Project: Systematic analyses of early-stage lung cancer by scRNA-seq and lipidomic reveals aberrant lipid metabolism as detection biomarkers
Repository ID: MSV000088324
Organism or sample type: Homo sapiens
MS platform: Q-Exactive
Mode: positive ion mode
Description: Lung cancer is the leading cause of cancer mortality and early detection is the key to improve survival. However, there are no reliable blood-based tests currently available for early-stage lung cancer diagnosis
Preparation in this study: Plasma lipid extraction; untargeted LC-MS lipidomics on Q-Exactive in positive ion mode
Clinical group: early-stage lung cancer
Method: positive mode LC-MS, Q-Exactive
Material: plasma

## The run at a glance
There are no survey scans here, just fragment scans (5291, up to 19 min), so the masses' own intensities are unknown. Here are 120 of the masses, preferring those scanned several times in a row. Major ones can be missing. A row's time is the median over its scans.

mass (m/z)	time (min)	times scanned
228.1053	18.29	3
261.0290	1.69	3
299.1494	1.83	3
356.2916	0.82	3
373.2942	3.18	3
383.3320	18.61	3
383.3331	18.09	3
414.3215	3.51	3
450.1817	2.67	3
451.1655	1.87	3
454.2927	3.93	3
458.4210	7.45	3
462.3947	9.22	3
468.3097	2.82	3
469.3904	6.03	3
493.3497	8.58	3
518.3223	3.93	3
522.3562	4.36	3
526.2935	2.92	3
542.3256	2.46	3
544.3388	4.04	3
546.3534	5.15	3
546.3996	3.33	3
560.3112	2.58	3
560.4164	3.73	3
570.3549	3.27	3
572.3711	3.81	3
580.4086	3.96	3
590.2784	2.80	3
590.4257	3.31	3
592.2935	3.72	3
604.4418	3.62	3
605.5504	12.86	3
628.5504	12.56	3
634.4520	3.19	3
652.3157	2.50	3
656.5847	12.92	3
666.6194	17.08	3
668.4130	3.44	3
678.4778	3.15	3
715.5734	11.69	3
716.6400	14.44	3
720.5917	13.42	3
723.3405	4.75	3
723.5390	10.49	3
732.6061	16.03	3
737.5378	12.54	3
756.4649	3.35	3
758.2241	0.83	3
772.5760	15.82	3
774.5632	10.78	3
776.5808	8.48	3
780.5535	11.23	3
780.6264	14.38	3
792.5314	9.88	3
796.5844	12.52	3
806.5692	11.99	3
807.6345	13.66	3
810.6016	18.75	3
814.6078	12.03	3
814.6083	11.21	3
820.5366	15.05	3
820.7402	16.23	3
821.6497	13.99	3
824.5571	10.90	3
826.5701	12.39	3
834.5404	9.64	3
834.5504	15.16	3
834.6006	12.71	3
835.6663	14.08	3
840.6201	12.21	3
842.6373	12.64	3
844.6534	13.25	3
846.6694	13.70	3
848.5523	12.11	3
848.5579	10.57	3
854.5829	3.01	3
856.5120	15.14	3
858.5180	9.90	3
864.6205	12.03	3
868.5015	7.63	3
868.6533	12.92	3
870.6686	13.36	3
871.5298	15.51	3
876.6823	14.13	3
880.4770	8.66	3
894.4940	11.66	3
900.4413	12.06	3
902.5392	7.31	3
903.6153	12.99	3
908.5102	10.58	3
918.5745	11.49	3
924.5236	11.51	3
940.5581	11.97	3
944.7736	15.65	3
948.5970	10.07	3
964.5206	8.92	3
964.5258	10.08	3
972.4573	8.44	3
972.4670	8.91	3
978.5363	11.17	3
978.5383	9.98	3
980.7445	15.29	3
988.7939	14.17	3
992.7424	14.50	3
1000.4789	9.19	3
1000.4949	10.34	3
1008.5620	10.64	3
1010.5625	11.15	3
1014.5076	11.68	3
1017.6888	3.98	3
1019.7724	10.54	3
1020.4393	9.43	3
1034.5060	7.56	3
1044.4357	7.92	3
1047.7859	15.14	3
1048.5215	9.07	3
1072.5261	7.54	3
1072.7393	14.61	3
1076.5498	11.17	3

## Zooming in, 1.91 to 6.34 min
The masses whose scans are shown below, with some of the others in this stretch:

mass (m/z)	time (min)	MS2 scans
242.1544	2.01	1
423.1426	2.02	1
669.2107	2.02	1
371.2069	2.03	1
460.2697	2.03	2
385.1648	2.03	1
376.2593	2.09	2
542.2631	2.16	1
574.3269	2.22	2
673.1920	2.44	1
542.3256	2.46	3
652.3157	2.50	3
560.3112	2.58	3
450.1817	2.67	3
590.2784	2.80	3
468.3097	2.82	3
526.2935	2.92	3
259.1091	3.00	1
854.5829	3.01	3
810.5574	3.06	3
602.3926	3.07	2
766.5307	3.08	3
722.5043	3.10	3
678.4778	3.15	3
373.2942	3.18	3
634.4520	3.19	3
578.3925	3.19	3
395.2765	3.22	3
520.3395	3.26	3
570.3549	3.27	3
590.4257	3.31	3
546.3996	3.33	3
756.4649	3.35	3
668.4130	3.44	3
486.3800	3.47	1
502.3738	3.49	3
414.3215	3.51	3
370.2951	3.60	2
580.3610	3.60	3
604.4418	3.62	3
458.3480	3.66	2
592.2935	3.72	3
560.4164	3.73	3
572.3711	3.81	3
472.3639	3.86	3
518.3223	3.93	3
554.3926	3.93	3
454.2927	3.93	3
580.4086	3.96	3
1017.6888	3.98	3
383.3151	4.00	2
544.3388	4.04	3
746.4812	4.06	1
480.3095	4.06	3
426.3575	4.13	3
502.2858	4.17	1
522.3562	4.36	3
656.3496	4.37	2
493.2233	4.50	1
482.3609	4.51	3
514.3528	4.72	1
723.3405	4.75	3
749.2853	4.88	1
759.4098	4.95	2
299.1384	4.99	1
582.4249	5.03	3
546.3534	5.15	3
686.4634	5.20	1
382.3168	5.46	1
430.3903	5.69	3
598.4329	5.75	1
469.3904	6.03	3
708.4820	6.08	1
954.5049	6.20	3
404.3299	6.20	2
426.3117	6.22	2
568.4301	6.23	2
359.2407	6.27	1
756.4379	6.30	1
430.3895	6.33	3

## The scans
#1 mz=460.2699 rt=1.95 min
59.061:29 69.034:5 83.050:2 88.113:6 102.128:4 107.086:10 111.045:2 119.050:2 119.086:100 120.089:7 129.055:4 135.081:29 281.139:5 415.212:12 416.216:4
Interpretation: Mass differences fit C2H7N to 415.212. Low-mass fragments fit 119.086 C9H11+, 107.086 C8H11+, 88.113 C5H14N+, 59.061 C2H7N2+. Formula: undetermined. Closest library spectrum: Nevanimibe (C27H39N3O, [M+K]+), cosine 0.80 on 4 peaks; too weak to name it.

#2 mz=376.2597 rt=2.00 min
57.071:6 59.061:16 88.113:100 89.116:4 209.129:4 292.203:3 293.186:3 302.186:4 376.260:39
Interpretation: Tentative composition C21H34N3O3+. This scan alone may not settle the call.
Chance of each structure for C21H33N3O3 [M+H]+: CC(C)(C)C(=O)Nc1cc(NC(=O)C(C)(C)C)cc(NC(=O)C(C)(C)C)c1, p=0.26 | CC(C)(C)C(=O)c1c(N)c(C(=O)C(C)(C)C)c(N)c(C(=O)C(C)(C)C)c1N, p=0.05 | CC(C)(C)C(=O)Nc1cccc(NC(=O)C(C)(C)C)c1NC(=O)C(C)(C)C, p=0.04 | other, p=0.65
Peak formulas, by exact mass: 57.071 C4H9+ | 59.061 C2H7N2+ | 88.113 C5H14N+ | 209.129 C11H17N2O2+ | 302.186 C17H24N3O2+ | 376.260 precursor

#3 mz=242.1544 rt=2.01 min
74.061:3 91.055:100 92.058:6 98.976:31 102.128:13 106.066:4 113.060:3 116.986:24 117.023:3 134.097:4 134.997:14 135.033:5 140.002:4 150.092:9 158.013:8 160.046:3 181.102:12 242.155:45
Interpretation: Ion formula C16H20NO+; adduct and structure open. Likely class: Benzene and substituted derivatives.
Peak formulas, by exact mass: 91.055 C7H7+ | 134.097 C9H12N+ | 150.092 C9H12NO+ | 181.102 C14H13+ | 242.155 precursor

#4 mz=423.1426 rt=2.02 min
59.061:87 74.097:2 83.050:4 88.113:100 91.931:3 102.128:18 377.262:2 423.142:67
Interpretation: Tentative composition C22H24NaO7+. This ion alone may not settle the call. Some main peaks are unassigned, so the spectrum may be mixed.

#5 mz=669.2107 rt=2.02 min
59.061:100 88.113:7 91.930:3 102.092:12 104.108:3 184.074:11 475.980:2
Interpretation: Low-mass fragments fit 88.113 C5H14N+, 59.061 C2H7N2+. Formula: undetermined. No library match.

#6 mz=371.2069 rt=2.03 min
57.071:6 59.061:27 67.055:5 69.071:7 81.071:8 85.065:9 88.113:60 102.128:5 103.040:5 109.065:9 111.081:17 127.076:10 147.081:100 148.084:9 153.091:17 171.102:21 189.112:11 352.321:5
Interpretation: Low-mass fragments fit 103.040 C4H7O3+, 102.128 C6H16N+, 88.113 C5H14N+, 81.071 C6H9+, 69.071 C5H9+, 67.055 C5H7+, 59.061 C2H7N2+, 57.071 C4H9+. Tentative formulas, best first: C20H27N4O3+, score 0.13. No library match.

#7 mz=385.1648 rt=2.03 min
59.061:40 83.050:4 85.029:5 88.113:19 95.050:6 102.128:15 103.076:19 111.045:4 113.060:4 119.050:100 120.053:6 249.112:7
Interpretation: Tentative composition C22H25O6+.
Chance of each structure for C22H24O6 [M+H]+: COC1CC(OC(=O)c2ccc(C)cc2)C(OC(=O)c2ccc(C)cc2)CO1, p=0.08 | COC1CC(OC(=O)c2ccc(C)cc2)C(COC(=O)c2ccc(C)cc2)O1, p=0.08 | other, p=0.84
Peak formulas, by exact mass: 85.029 C4H5O2+ | 95.050 C6H7O+ | 103.076 C5H11O2+ | 113.060 C6H9O2+ | 119.050 C8H7O+

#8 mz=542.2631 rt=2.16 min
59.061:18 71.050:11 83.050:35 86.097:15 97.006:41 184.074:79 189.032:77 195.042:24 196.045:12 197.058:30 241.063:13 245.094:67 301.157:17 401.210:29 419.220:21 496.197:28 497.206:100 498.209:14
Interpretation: Mass differences fit C2H7N to 497.206. Low-mass fragments fit 86.097 C5H12N+, 71.050 C4H7O+, 59.061 C2H7N2+. Formula: undetermined. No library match.

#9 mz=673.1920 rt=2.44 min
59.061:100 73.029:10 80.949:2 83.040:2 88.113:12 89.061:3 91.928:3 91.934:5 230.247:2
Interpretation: Low-mass fragments fit 88.113 C5H14N+, 73.029 C3H5O2+, 59.061 C2H7N2+. Formula: undetermined. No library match.

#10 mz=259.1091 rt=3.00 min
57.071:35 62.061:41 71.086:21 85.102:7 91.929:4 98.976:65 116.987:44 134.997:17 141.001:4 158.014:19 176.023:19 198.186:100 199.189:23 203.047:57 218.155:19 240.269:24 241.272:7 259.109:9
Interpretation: Tentative composition C12H20O4P+.

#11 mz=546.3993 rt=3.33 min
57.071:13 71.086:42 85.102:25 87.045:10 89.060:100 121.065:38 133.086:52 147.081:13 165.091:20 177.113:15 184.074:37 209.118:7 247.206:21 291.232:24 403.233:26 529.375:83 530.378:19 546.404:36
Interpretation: Level 3: related to the [M+NH4]+ ion of Nonoxynol-9, CCCCCCCCCc1ccc(OCCOCCOCCOCCOCCOCCOCCOCCOCCO)cc1, with -C4H8O2 (-88.0524 Da). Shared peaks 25, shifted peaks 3. Likely C29H52O8, observed as [M+NH4]+. The formula is firmer than the structure.
Peak formulas, by exact mass: 57.071 C4H9+ | 71.086 C5H11+ | 85.102 C6H13+ | 87.045 C4H7O2+ | 121.065 C8H9O+ | 147.081 C10H11O+ | 165.091 C10H13O2+ | 209.118 C12H17O3+ | 247.206 C17H27O+ | 291.232 C19H31O2+ | 403.233 C20H35O8+ | 529.375 C29H53O8+ | 546.404 precursor

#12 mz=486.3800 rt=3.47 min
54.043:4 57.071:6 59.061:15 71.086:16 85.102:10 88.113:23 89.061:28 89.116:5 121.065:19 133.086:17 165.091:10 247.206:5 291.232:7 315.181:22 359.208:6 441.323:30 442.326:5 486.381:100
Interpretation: Ion formula C27H52NO6+; adduct and structure open.
Peak formulas, by exact mass: 57.071 C4H9+ | 71.086 C5H11+ | 85.102 C6H13+ | 121.065 C8H9O+ | 165.091 C10H13O2+ | 247.206 C17H27O+ | 315.181 C16H27O6+ | 441.323 C25H45O6+ | 486.381 precursor

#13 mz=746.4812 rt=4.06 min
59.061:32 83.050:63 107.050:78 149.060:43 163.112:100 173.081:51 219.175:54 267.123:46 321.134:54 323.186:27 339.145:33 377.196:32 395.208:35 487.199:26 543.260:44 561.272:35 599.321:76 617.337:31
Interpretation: Ion C42H68NO10+, likely [M+NH4]+ of C42H64O10; structure open. Likely class: Benzene and substituted derivatives.
Chance of each structure for C42H64O10 [M+NH4]+: CC(C)(C)c1cc(CCC(=O)OCC(CO)(COC(=O)CCO)COC(=O)CCc2cc(C(C)(C)C)c(O)c(C(C)(C)C)c2)cc(C(C)(C)C)c1O (in silico), p=0.06 | CC(C)(C)c1cc(CCC(=O)OCC(CO)(COCCC(=O)O)COC(=O)CCc2cc(C(C)(C)C)c(O)c(C(C)(C)C)c2)cc(C(C)(C)C)c1O (in silico), p=0.06 | other, p=0.88
Peak formulas, by exact mass: 83.050 C5H7O+ | 107.050 C7H7O+ | 149.060 C9H9O2+ | 163.112 C11H15O+ | 173.081 C8H13O4+ | 219.175 C15H23O+ | 267.123 C14H19O5+ | 321.134 C17H21O6+ | 323.186 C18H27O5+ | 339.145 C17H23O7+ | 377.196 C21H29O6+ | 395.208 C21H31O7+ | 561.272 C30H41O10+ | 617.337 C34H49O10+

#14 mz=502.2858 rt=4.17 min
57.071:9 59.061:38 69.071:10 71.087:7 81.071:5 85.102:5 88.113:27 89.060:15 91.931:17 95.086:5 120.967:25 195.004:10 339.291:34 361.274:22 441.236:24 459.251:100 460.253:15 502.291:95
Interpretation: Tentative composition C26H40N5O3S+. The call may need more than this one scan.

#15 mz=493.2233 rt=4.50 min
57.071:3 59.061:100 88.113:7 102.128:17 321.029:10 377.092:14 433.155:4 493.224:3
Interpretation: Low-mass fragments fit 102.128 C6H16N+, 88.113 C5H14N+, 59.061 C2H7N2+. Tentative formulas, best first: C25H34KN4O4+, score 0.43. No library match.

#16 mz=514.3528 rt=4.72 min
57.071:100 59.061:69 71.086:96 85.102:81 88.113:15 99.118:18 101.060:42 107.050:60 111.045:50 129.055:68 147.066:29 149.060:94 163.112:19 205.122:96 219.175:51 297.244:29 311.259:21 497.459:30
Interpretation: Ion C31H48NO5+, likely [M+NH4]+ of C31H44O5; structure open.
Peak formulas, by exact mass: 57.071 C4H9+ | 71.086 C5H11+ | 85.102 C6H13+ | 99.118 C7H15+ | 101.060 C5H9O2+ | 107.050 C7H7O+ | 111.045 C6H7O2+ | 129.055 C6H9O3+ | 147.066 C6H11O4+ | 149.060 C9H9O2+ | 163.112 C11H15O+ | 205.122 C13H17O2+ | 219.175 C15H23O+ | 297.244 C18H33O3+ | 311.259 C19H35O3+

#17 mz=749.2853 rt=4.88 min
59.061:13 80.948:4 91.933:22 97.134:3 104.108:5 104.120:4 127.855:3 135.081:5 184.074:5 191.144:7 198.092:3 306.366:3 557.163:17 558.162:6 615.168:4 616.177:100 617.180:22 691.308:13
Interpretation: Low-mass fragments fit 104.108 C5H14NO+, 59.061 C2H7N2+. Formula: undetermined. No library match.

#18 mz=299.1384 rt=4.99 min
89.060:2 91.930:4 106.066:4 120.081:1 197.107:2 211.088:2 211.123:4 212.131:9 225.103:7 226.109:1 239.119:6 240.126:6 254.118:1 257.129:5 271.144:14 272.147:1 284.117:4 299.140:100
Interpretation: Precursor ion composition C17H19N2O3+; no structure assigned.
Peak formulas, by exact mass: 106.066 C7H8N+ | 120.081 C8H10N+ | 197.107 C13H13N2+ | 211.088 C13H11N2O+ | 211.123 C14H15N2+ | 225.103 C14H13N2O+ | 239.119 C15H15N2O+ | 240.126 C15H16N2O+• | 254.118 C16H16NO2+ | 257.129 C15H17N2O2+ | 271.144 C16H19N2O2+ | 284.117 C16H16N2O3+• | 299.140 precursor

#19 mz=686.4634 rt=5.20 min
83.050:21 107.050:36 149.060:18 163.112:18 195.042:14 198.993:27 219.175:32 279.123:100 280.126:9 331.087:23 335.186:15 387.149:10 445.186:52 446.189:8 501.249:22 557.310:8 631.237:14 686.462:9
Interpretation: Ion C40H64NO8+, likely [M+NH4]+ of C40H60O8; structure open. Likely class: Benzene and substituted derivatives.
Chance of each structure for C40H60O8 [M+NH4]+: CC(C)(C)c1cc(CCC(=O)OCC2(COC(=O)CCc3cc(C(C)(C)C)c(O)c(C(C)(C)C)c3)COCOC2)cc(C(C)(C)C)c1O (in silico), p=0.19 | CC(COC=O)(COC(=O)CCc1cc(C(C)(C)C)c(O)c(C(C)(C)C)c1)COC(=O)CCc1cc(C(C)(C)C)c(O)c(C(C)(C)C)c1, p=0.05 | other, p=0.76
Peak formulas, by exact mass: 83.050 C5H7O+ | 107.050 C7H7O+ | 149.060 C9H9O2+ | 163.112 C11H15O+ | 219.175 C15H23O+ | 279.123 C15H19O5+ | 335.186 C19H27O5+ | 445.186 C24H29O8+ | 501.249 C28H37O8+ | 686.462 precursor

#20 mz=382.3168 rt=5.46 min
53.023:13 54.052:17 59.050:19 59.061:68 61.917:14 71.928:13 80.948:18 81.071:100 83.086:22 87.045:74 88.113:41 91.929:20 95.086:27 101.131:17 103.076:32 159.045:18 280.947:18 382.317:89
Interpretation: Low-mass fragments fit 95.086 C7H11+, 88.113 C5H14N+, 87.045 C4H7O2+, 83.086 C6H11+, 81.071 C6H9+, 59.061 C2H7N2+, 59.050 C3H7O+. Tentative formulas, best first: C20H40N5O2+, score 0.16. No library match.

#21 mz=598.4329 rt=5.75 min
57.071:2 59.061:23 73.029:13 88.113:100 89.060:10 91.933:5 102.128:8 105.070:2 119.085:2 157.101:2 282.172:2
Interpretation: Low-mass fragments fit 102.128 C6H16N+, 89.060 C4H9O2+, 88.113 C5H14N+, 73.029 C3H5O2+, 59.061 C2H7N2+. Formula: undetermined. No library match.

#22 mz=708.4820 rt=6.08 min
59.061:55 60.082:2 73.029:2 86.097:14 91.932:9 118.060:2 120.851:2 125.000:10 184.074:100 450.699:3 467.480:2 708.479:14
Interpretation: Ion formula C36H71NO10P+; adduct and structure open. Likely class: Glycerophospholipids.
Peak formulas, by exact mass: 86.097 C5H12N+ | 125.000 C2H6O4P+ | 708.479 precursor

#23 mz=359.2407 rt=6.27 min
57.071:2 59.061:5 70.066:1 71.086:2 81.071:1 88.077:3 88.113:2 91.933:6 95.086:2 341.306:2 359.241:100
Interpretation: Low-mass fragments fit 95.086 C7H11+, 88.113 C5H14N+, 88.077 C4H10NO+, 81.071 C6H9+, 71.086 C5H11+, 70.066 C4H8N+, 59.061 C2H7N2+, 57.071 C4H9+. Possible markers: 70.066 (proline immonium). Formula: undetermined. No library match.

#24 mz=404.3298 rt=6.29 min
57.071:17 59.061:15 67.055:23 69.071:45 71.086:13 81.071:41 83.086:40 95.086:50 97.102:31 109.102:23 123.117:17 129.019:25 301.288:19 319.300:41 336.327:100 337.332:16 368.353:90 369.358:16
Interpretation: Tentative composition C23H47ClNO2+.
Peak formulas, by exact mass: 57.071 C4H9+ | 67.055 C5H7+ | 69.071 C5H9+ | 71.086 C5H11+ | 81.071 C6H9+ | 83.086 C6H11+ | 95.086 C7H11+ | 97.102 C7H13+ | 109.102 C8H13+ | 123.117 C9H15+ | 336.327 C22H42NO+ | 368.353 C23H46NO2+

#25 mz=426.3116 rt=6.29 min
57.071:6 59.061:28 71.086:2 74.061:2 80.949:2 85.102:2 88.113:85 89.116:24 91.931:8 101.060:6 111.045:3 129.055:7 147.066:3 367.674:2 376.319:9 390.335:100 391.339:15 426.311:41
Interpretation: Mass differences fit HCl to 390.335. Low-mass fragments fit 88.113 C5H14N+, 59.061 C2H7N2+, 57.071 C4H9+. Formula: undetermined. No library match.

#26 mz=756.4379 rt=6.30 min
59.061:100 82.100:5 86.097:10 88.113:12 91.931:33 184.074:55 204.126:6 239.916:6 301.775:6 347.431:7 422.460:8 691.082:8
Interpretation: Low-mass fragments fit 88.113 C5H14N+, 86.097 C5H12N+, 59.061 C2H7N2+. Formula: undetermined. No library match.

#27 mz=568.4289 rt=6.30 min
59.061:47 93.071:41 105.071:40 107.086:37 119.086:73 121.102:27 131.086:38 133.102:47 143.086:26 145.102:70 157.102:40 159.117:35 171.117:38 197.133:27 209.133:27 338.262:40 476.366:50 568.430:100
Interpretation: Low-mass fragments fit 171.117 C13H15+, 159.117 C12H15+, 157.102 C12H13+, 145.102 C11H13+, 143.086 C11H11+, 133.102 C10H13+, 131.086 C10H11+, 121.102 C9H13+, 119.086 C9H11+, 107.086 C8H11+, 105.071 C8H9+, 93.071 C7H9+, 59.061 C2H7N2+. Formula: undetermined. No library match.

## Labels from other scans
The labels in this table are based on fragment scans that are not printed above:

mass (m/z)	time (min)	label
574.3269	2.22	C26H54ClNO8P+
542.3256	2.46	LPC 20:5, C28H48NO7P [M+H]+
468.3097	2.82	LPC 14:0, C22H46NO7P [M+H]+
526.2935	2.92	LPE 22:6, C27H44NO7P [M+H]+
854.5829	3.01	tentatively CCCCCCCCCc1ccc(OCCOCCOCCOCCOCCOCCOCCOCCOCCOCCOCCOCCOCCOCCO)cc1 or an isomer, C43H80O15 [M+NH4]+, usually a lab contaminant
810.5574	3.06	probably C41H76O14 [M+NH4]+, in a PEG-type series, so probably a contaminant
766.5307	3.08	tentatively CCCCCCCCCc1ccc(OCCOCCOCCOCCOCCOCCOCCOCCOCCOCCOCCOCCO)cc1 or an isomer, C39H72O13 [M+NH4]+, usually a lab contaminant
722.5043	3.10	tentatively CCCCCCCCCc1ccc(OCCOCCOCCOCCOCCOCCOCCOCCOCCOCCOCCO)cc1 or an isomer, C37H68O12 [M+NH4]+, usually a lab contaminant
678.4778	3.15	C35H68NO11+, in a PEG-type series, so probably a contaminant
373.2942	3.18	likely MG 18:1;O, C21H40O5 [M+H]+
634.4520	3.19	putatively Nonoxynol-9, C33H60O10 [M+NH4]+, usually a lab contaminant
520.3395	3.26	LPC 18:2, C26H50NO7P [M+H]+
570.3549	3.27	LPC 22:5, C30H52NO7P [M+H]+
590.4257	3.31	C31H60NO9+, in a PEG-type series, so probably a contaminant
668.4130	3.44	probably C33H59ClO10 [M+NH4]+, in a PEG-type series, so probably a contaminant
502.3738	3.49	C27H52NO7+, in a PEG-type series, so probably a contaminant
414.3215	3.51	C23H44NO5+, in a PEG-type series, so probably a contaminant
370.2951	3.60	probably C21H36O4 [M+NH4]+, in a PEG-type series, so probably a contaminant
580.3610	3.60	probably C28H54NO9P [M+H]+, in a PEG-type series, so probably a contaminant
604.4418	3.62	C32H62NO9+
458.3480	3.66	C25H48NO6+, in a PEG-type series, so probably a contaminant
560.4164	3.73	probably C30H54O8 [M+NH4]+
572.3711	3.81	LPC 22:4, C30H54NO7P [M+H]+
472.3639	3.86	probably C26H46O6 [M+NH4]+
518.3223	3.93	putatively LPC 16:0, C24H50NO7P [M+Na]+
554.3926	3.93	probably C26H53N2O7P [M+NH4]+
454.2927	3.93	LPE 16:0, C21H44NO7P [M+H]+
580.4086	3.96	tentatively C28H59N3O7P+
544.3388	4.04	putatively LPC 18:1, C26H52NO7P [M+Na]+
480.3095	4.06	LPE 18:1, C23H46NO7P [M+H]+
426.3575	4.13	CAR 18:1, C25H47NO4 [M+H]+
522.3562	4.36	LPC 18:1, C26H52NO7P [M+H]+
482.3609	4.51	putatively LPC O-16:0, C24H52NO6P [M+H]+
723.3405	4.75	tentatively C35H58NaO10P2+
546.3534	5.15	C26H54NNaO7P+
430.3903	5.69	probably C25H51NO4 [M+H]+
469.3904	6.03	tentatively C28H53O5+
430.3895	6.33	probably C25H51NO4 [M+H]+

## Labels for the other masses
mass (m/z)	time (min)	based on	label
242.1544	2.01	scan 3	C16H20NO+
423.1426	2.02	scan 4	tentatively C22H24NaO7+ (the spectrum may be mixed)
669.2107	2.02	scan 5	unknown
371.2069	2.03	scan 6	unknown
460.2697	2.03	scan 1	unknown
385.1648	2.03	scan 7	tentatively C22H25O6+
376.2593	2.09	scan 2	tentatively C21H34N3O3+
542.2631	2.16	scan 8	unknown
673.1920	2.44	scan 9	unknown
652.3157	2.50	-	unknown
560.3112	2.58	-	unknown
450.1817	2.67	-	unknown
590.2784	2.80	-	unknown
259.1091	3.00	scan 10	tentatively C12H20O4P+
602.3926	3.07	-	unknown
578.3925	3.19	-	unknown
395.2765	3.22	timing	probably [M+Na]+ of the molecule that gives 373.2942 (likely MG 18:1;O)
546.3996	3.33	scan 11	probably C29H52O8 [M+NH4]+, in a PEG-type series, so probably a contaminant
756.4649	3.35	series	likely a PEG-type polymer or detergent, in a series with steps of C2H4O
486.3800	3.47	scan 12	C27H52NO6+
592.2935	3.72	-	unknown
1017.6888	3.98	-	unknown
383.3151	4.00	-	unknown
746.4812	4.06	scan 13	probably C42H64O10 [M+NH4]+
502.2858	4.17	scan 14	tentatively C26H40N5O3S+
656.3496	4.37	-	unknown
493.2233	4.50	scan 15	unknown
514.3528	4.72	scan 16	probably C31H44O5 [M+NH4]+
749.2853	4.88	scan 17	unknown
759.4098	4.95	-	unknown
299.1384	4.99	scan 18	C17H19N2O3+
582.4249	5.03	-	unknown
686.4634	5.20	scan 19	probably C40H60O8 [M+NH4]+
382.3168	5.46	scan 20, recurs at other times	unknown (perhaps background, or a peak's tail)
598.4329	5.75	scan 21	unknown
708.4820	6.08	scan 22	C36H71NO10P+
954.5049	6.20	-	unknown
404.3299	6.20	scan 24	tentatively C23H47ClNO2+
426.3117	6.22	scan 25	unknown
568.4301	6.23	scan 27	unknown
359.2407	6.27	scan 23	unknown
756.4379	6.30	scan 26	unknown

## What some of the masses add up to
- At 3.18 min, 2 masses probably come from one molecule, likely MG 18:1;O (C21H40O5): 373.2942 [M+H]+ and 395.2765 [M+Na]+.